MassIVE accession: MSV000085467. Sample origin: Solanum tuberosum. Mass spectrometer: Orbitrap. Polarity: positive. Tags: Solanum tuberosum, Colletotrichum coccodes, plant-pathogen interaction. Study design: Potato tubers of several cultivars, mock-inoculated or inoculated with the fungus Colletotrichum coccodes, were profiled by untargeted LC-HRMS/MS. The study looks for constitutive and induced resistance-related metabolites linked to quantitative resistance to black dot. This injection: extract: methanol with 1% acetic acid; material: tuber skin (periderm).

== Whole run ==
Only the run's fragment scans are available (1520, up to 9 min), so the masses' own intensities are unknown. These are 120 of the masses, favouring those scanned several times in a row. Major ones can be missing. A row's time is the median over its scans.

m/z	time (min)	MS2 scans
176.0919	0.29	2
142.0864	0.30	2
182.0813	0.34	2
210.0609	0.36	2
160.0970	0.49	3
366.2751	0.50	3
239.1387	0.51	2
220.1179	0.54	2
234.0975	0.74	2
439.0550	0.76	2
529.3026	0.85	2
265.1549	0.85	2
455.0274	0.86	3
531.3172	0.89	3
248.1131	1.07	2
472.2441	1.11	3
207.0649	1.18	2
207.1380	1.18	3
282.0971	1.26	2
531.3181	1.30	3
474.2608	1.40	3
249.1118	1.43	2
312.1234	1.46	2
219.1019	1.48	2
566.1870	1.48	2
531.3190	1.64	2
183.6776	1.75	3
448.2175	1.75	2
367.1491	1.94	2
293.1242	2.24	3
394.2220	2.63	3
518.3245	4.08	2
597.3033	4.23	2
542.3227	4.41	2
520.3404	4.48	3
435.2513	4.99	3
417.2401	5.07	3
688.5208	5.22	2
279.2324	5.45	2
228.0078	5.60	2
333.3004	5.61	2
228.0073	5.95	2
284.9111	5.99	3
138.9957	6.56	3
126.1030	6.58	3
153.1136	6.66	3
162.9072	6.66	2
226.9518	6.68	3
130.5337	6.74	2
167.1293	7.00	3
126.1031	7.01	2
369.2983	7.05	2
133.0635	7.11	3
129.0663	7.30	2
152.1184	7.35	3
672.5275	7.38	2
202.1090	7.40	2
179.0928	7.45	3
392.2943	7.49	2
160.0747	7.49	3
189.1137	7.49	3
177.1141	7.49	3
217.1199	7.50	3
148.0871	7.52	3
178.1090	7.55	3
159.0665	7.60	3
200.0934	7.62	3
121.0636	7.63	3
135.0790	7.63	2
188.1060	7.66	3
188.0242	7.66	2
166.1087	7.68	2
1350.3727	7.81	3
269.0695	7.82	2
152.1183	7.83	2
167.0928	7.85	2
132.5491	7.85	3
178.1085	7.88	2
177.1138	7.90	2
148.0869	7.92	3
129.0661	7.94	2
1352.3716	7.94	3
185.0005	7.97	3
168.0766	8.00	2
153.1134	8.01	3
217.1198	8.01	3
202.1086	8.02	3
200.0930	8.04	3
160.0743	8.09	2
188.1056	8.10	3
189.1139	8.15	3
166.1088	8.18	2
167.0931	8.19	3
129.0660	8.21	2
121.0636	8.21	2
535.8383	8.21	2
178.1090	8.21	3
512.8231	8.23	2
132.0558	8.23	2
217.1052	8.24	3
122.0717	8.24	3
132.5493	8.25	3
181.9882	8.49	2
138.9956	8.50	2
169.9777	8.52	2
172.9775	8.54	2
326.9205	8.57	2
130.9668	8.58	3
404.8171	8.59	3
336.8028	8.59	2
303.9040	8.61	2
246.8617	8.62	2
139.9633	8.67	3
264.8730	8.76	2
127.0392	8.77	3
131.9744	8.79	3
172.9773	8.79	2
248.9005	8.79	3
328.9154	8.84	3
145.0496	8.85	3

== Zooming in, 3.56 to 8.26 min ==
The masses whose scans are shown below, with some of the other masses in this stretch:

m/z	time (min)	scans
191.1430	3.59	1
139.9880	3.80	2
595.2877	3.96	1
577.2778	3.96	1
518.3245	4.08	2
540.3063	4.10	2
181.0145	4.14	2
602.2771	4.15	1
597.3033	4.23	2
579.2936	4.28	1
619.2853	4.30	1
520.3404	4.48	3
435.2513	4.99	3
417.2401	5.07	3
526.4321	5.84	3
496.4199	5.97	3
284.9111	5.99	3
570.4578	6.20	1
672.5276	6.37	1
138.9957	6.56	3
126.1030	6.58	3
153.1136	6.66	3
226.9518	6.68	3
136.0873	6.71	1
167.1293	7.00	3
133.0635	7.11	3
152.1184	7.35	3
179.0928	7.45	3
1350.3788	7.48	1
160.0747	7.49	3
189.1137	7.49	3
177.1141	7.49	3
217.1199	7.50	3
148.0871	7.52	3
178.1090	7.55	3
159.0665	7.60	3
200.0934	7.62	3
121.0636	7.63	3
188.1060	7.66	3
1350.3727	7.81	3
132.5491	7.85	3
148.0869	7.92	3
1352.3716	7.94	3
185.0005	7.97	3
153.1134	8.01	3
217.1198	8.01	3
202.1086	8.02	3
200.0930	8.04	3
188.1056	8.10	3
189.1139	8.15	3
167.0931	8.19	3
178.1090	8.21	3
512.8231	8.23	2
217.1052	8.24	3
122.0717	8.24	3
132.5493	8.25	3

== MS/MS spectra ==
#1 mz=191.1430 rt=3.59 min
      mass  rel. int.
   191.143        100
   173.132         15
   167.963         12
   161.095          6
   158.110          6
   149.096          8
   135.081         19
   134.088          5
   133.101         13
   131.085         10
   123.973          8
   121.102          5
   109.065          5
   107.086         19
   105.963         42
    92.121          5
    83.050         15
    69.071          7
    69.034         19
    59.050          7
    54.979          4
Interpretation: C13H19O+; most likely C13H18O as [M+H]+. No structure assigned. Estimated probability 0.84.
Peaks: 59.050: C3H7O+; 69.034: C4H5O+; 69.071: C5H9+; 83.050: C5H7O+; 107.086: C8H11+ (C5H8O lost); 109.065: C7H9O+ (C6H10 lost); 121.102: C9H13+ (C4H6O lost); 131.085: C10H11+ (C3H8O lost); 133.101: C10H13+ (C3H6O lost); 135.081: C9H11O+ (C4H8 lost); 149.096: C10H13O+ (C3H6 lost); 158.110: C12H14+•; 173.132: C13H17+ (H2O lost); 191.143: C13H19O+ precursor
Ranked candidates for C13H18O [M+H]+: Damascenone, CC=CC(=O)C1=C(C)C=CCC1(C)C: 42%; 4-[(E)-but-2-enylidene]-3,5,5-trimethylcyclohex-2-en-1-one, CC=CC=C1C(C)=CC(=O)CC1(C)C: 19%; 1,5,9-trimethylbicyclo[4.3.1]deca-4,8-dien-3-one, CC1=CC(=O)CC2(C)CC1CC=C2C: 6%; 4,8,8a-trimethyl-1,4a,5,6-tetrahydronaphthalen-2-one, CC1=CC(=O)CC2(C)C(C)=CCCC12: 5%; other: 28%

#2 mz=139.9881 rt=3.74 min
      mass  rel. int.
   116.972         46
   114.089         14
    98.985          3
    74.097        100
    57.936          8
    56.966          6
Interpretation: Reads as inorganic or metal-containing ion. This scan alone may not settle the call. Estimated probability 0.78.

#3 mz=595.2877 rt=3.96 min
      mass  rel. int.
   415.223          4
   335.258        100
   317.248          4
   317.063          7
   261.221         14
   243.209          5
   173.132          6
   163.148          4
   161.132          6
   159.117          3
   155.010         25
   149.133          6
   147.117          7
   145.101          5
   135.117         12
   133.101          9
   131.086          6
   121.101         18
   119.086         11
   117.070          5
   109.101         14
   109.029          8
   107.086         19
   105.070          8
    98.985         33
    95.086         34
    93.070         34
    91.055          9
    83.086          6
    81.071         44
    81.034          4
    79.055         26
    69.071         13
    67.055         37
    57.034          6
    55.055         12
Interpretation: Tentatively the lipid LPI 18:3 (C27H47O12P, [M+H]+). Estimated probability 0.64.
Peaks: 55.055: C4H7+; 57.034: C3H5O+; 67.055: C5H7+; 69.071: C5H9+; 79.055: C6H7+; 81.034: C5H5O+; 81.071: C6H9+; 83.086: C6H11+; 91.055: C7H7+; 93.070: C7H9+; 95.086: C7H11+; 98.985: H4O4P+; 105.070: C8H9+; 107.086: C8H11+; 109.029: C6H5O2+; 109.101: C8H13+; 117.070: C9H9+; 119.086: C9H11+; 121.101: C9H13+; 131.086: C10H11+; 133.101: C10H13+; 135.117: C10H15+; 145.101: C11H13+; 147.117: C11H15+; 149.133: C11H17+; 155.010: C3H8O5P+; 161.132: C12H17+; 163.148: C12H19+; 261.221: C18H29O+; 317.063: C9H18O10P+; 335.258: C21H35O3+

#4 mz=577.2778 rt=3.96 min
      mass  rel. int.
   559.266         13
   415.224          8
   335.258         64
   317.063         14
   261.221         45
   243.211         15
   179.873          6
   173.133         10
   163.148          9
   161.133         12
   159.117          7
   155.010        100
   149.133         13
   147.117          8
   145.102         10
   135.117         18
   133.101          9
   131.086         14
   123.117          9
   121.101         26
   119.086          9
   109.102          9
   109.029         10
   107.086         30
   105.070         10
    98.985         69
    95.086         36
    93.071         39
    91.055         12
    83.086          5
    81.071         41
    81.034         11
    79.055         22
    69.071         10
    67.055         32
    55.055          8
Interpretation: Elutes with scan 3, and the two masses fit one molecule, C27H47O12P, as [M+H]+ there and [M+H-H2O]+ here. That would make the ion C27H46O11P+.
Peaks: 55.055: C4H7+; 67.055: C5H7+; 69.071: C5H9+; 79.055: C6H7+; 81.034: C5H5O+; 81.071: C6H9+; 83.086: C6H11+; 91.055: C7H7+; 93.071: C7H9+; 95.086: C7H11+; 98.985: H4O4P+; 105.070: C8H9+; 107.086: C8H11+; 109.029: C6H5O2+; 109.102: C8H13+; 119.086: C9H11+; 121.101: C9H13+; 123.117: C9H15+; 131.086: C10H11+; 133.101: C10H13+; 135.117: C10H15+; 145.102: C11H13+; 147.117: C11H15+; 149.133: C11H17+; 155.010: C3H8O5P+; 159.117: C12H15+; 161.133: C12H17+; 163.148: C12H19+; 173.133: C13H17+; 243.211: C18H27+; 261.221: C18H29O+; 317.063: C9H18O10P+; 335.258: C21H35O3+; 415.224: C21H36O6P+; 559.266: C27H44O10P+ (H2O lost)

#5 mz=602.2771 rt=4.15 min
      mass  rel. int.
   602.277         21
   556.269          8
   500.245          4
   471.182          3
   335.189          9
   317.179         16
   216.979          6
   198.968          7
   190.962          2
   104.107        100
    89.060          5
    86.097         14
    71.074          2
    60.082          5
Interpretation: Fragments with one fitting formula: 104.107 C5H14NO+, 86.097 C5H12N+, 60.082 C3H10N+. Often a marker: 104.107 (choline); isomers are possible. Formula: undetermined. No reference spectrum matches.

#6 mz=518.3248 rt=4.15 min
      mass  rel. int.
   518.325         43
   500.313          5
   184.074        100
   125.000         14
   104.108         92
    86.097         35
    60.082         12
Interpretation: Fragments are those of a lysophosphatidylcholine. Mass fits LPC 18:3, C26H48NO7P, as [M+H]+.
Peaks: 60.082: C3H10N+; 86.097: C5H12N+; 104.108: C5H14NO+; 125.000: C2H6O4P+; 184.074: C5H15NO4P+; 500.313: C26H47NO6P+ (H2O lost); 518.325: C26H49NO7P+ precursor

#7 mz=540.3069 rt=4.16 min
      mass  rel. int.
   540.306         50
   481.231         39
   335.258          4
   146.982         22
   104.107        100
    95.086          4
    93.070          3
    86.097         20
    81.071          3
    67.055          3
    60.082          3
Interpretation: Appears at about the same time as scan 6, and the two masses fit one molecule, C26H48NO7P, as [M+H]+ there and [M+Na]+ here. Tentatively the lipid LPC 18:3 (C26H48NO7P, [M+Na]+). Estimated probability 0.63.
Peaks: 86.097: C5H12N+; 95.086: C7H11+; 104.107: C5H14NO+; 146.982: C2H5NaO4P+; 481.231: C23H39NaO7P+ (C3H9N lost); 540.306: C26H48NNaO7P+ precursor

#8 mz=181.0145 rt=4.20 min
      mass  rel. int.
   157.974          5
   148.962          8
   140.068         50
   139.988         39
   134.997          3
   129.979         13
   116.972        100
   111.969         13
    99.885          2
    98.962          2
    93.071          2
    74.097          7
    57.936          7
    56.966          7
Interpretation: Reads as inorganic or metal-containing ion. Estimated probability 0.80.

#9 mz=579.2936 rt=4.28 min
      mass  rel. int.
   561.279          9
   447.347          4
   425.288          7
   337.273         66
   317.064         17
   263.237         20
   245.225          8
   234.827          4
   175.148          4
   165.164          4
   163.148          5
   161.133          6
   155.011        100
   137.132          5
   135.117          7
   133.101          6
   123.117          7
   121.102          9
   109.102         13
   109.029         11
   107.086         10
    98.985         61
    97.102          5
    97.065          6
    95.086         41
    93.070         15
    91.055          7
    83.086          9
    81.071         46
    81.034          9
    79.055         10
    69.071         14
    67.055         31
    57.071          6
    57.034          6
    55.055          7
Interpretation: Ion formula probably C27H48O11P+. Estimated probability 0.81.
Peaks: 55.055: C4H7+; 57.034: C3H5O+; 57.071: C4H9+; 67.055: C5H7+; 69.071: C5H9+; 79.055: C6H7+; 81.034: C5H5O+; 81.071: C6H9+; 83.086: C6H11+; 91.055: C7H7+; 93.070: C7H9+; 95.086: C7H11+; 97.065: C6H9O+; 97.102: C7H13+; 98.985: H4O4P+; 107.086: C8H11+; 109.029: C6H5O2+; 109.102: C8H13+; 121.102: C9H13+; 123.117: C9H15+; 133.101: C10H13+; 135.117: C10H15+; 137.132: C10H17+; 155.011: C3H8O5P+; 161.133: C12H17+; 163.148: C12H19+; 165.164: C12H21+; 175.148: C13H19+; 263.237: C18H31O+; 317.064: C9H18O10P+; 337.273: C21H37O3+

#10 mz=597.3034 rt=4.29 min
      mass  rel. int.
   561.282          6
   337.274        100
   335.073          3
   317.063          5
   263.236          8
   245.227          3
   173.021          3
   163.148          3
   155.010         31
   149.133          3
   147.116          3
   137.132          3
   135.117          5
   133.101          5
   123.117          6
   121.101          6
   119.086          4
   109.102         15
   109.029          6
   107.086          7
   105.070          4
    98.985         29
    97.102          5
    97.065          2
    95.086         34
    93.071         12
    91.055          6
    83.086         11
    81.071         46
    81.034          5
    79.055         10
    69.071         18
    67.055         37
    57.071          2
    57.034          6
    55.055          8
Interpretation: Tentatively the lipid LPI 18:2 (C27H49O12P, [M+H]+). Estimated probability 0.59.
Peaks: 55.055: C4H7+; 57.034: C3H5O+; 67.055: C5H7+; 69.071: C5H9+; 79.055: C6H7+; 81.034: C5H5O+; 81.071: C6H9+; 83.086: C6H11+; 91.055: C7H7+; 93.071: C7H9+; 95.086: C7H11+; 97.102: C7H13+; 98.985: H4O4P+; 107.086: C8H11+; 109.029: C6H5O2+; 109.102: C8H13+; 119.086: C9H11+; 121.101: C9H13+; 123.117: C9H15+; 133.101: C10H13+; 135.117: C10H15+; 155.010: C3H8O5P+; 263.236: C18H31O+; 317.063: C9H18O10P+; 337.274: C21H37O3+; 561.282: C27H46O10P+ (2 H2O lost)

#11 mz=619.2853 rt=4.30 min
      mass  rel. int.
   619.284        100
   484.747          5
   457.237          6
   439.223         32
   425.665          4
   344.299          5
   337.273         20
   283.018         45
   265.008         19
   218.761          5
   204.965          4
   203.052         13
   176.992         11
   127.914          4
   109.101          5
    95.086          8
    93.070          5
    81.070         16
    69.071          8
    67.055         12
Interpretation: Comes out with scan 10, and together they fit one molecule, C27H49O12P, as [M+H]+ there and [M+Na]+ here. Tentatively the lipid LPI 18:2 (C27H49O12P, [M+Na]+). Estimated probability 0.57.
Peaks: 67.055: C5H7+; 69.071: C5H9+; 81.070: C6H9+; 93.070: C7H9+; 95.086: C7H11+; 109.101: C8H13+; 176.992: C3H7NaO5P+; 203.052: C6H12NaO6+; 283.018: C6H13NaO9P+; 337.273: C19H38NaO3+; 439.223: C21H37NaO6P+; 457.237: C23H38O7P+; 619.284: C27H49NaO12P+ precursor

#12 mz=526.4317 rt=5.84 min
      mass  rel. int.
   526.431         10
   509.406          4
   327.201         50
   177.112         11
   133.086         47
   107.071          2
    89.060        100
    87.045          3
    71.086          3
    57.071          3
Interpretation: C27H60NO8+; most likely C27H56O8 as [M+NH4]+. No structure assigned. Estimated probability 0.99. Likely class: Organooxygen compounds.
Peaks: 327.201: C14H31O8+; 526.431: C27H60NO8+ precursor
Ranked candidates for C27H56O8 [M+NH4]+: CCCCCCCCCCCCCOCCOCCOCCOCCOCCOCCOCCO: 19%; CCCCCCCCCCCC(C)OCCOCCOCCOCCOCCOCCOCCO (in silico): 10%; other: 71%

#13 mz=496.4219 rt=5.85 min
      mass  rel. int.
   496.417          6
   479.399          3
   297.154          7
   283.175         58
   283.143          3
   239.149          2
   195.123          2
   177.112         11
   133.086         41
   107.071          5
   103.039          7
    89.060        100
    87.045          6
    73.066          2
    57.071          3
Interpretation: C26H58NO7+; most likely C26H54O7 as [M+NH4]+. No structure assigned. Estimated probability 0.90. Likely class: Organooxygen compounds.
Peaks: 87.045: C4H7O2+; 103.039: C4H7O3+; 107.071: C4H11O3+; 283.175: C12H27O7+; 496.417: C26H58NO7+ precursor

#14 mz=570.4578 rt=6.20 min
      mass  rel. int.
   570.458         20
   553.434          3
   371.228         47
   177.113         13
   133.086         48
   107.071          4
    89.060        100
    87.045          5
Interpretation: C29H64NO9+; most likely C29H60O9 as [M+NH4]+. No structure assigned. Estimated probability 0.95. Likely class: Organooxygen compounds.
Peaks: 87.045: C4H7O2+; 89.060: C4H9O2+; 107.071: C4H11O3+; 133.086: C6H13O3+; 177.113: C8H17O4+; 371.228: C16H35O9+; 570.458: C29H64NO9+ precursor
Ranked candidates for C29H60O9 [M+NH4]+: CCCCCCCCCCCC(C)OCCOCCOCCOCCOCCOCCOCCOCCO: 26%; CCCCCCCCCCCCCOCCOCCOCCOCCOCCOCCOCCOCCO: 14%; CCCCCCCCCCC(CC)OCCOCCOCCOCCOCCOCCOCCOCCO (in silico): 4%; CCCCCCC(CCCCCC)OCCOCCOCCOCCOCCOCCOCCOCCO (in silico): 3%; other: 53%

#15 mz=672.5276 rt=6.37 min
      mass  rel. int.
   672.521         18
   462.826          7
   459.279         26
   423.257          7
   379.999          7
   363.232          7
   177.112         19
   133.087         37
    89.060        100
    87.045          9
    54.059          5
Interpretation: C34H74NO11+; most likely C34H70O11 as [M+NH4]+. No structure assigned. Estimated probability 0.91. Likely class: Organooxygen compounds.
Peaks: 87.045: C4H7O2+; 89.060: C4H9O2+; 133.087: C6H13O3+; 177.112: C8H17O4+; 459.279: C20H43O11+; 672.521: C34H74NO11+ precursor
Ranked candidates for C34H70O11 [M+NH4]+: CCCCCCCCCCCCCCOCCOCCOCCOCCOCCOCCOCCOCCOCCOCCO: 28%; CCCCCCCCCCCCC(C)OCCOCCOCCOCCOCCOCCOCCOCCOCCOCCO (in silico): 5%; other: 67%

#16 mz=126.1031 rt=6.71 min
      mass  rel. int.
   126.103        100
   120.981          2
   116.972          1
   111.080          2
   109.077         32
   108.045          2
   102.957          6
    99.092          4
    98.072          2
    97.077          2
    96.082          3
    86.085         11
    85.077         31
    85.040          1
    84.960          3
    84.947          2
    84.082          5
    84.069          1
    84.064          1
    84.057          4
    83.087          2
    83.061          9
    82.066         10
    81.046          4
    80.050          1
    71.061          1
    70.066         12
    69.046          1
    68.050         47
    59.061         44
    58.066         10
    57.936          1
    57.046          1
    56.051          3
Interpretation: Ion formula C6H12N3+; adduct and structure open. Estimated probability 1.00.
Peaks: 56.051: C3H6N+ (C3H6N2 lost); 58.066: C3H8N+ (C3H4N2 lost); 59.061: C2H7N2+ (C4H5N lost); 68.050: C4H6N+ (C2H6N2 lost); 70.066: C4H8N+ (C2H4N2 lost); 81.046: C4H5N2+ (C2H7N lost); 82.066: C5H8N+ (CH4N2 lost); 83.061: C4H7N2+ (C2H5N lost); 84.057: C3H6N3+ (C3H6 lost); 84.082: C5H10N+ (CH2N2 lost); 85.077: C4H9N2+ (C2H3N lost); 97.077: C5H9N2+ (CH3N lost); 98.072: C4H8N3+ (C2H4 lost); 99.092: C5H11N2+ (HCN lost); 109.077: C6H9N2+ (NH3 lost); 126.103: C6H12N3+ precursor

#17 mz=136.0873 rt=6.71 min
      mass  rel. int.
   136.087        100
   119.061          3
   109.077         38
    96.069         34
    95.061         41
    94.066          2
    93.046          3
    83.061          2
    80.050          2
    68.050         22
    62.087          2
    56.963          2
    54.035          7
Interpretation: Ion formula C7H10N3+; adduct and structure open. Estimated probability 1.00.
Peaks: 54.035: C3H4N+ (C4H6N2 lost); 68.050: C4H6N+ (C3H4N2 lost); 80.050: C5H6N+ (C2H4N2 lost); 83.061: C4H7N2+ (C3H3N lost); 93.046: C5H5N2+ (C2H5N lost); 94.066: C6H8N+ (CH2N2 lost); 95.061: C5H7N2+ (C2H3N lost); 109.077: C6H9N2+ (HCN lost); 119.061: C7H7N2+ (NH3 lost); 136.087: C7H10N3+ precursor

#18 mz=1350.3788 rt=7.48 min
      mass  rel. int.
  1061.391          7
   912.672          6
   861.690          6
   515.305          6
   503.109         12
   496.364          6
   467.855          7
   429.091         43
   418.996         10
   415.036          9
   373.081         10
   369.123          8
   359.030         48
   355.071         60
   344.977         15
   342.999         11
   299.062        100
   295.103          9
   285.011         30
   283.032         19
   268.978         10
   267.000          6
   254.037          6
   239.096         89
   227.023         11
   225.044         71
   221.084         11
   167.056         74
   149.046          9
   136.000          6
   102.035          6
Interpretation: Reads as siloxane background ion. Estimated probability 0.95.

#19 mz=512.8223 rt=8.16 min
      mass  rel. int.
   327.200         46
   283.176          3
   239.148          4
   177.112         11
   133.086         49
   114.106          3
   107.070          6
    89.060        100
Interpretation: Fragments with one fitting formula: 107.070 C4H11O3+, 89.060 C4H9O2+. Often a marker: 89.060 (polyethylene glycol unit); isomers are possible. Formula: undetermined. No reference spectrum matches.

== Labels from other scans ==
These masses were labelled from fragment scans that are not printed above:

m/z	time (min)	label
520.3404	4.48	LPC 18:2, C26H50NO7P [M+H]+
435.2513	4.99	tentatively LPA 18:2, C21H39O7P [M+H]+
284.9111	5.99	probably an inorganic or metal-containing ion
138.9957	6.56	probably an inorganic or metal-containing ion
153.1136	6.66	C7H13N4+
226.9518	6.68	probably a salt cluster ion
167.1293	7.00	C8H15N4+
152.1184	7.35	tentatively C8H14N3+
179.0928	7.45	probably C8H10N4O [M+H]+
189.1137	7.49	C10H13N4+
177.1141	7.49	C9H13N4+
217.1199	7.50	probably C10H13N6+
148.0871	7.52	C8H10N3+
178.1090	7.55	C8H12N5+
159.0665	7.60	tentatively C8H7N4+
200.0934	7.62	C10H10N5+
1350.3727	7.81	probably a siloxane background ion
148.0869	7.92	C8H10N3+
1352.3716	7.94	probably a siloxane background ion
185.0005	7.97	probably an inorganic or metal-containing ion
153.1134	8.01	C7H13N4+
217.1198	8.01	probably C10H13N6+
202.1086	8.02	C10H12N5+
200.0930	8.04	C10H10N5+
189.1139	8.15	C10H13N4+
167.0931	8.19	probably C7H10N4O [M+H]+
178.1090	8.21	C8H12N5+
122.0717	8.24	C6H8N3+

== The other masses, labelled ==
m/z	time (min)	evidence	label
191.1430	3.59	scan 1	probably C13H18O [M+H]+
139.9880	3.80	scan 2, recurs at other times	probably an inorganic or metal-containing ion (perhaps background, or a peak's tail)
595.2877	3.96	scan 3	tentatively LPI 18:3, C27H47O12P [M+H]+
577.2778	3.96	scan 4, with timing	probably [M+H-H2O]+ of the molecule that gives 595.2877 (tentatively LPI 18:3)
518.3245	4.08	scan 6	LPC 18:3, C26H48NO7P [M+H]+
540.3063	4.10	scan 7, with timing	probably [M+Na]+ of the molecule that gives 518.3245 (LPC 18:3)
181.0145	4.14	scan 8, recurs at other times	probably an inorganic or metal-containing ion (perhaps background, or a peak's tail)
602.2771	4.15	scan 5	not assigned
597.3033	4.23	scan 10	tentatively LPI 18:2, C27H49O12P [M+H]+
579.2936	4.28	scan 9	tentatively C27H48O11P+
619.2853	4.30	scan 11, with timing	probably [M+Na]+ of the molecule that gives 597.3033 (tentatively LPI 18:2)
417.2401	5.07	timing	probably [M+H-H2O]+ of the molecule that gives 435.2513 (tentatively LPA 18:2)
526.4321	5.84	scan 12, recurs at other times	probably C27H56O8 [M+NH4]+ (perhaps background, or a peak's tail)
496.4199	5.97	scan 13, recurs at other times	probably C26H54O7 [M+NH4]+ (perhaps background, or a peak's tail)
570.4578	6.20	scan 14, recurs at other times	probably C29H60O9 [M+NH4]+ (perhaps background, or a peak's tail)
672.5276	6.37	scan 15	probably C34H70O11 [M+NH4]+
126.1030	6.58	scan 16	C6H12N3+
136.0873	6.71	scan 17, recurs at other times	C7H10N3+ (perhaps background, or a peak's tail)
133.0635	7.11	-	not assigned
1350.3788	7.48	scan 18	probably a siloxane background ion
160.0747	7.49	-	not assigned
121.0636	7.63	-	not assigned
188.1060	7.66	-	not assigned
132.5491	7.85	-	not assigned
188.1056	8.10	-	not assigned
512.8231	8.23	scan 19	not assigned
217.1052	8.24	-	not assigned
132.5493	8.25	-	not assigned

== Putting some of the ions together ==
- At 3.96 min, 2 masses probably come from one molecule, tentatively LPI 18:3 (C27H47O12P): 595.2877 [M+H]+ and 577.2778 [M+H-H2O]+.
- At 4.08 min, 2 masses probably come from one molecule, LPC 18:3 (C26H48NO7P): 518.3245 [M+H]+ and 540.3063 [M+Na]+.
- At 4.23 min, 2 masses probably come from one molecule, tentatively LPI 18:2 (C27H49O12P): 597.3033 [M+H]+ and 619.2853 [M+Na]+.
- At 4.99 min, 2 masses probably come from one molecule, tentatively LPA 18:2 (C21H39O7P): 435.2513 [M+H]+ and 417.2401 [M+H-H2O]+.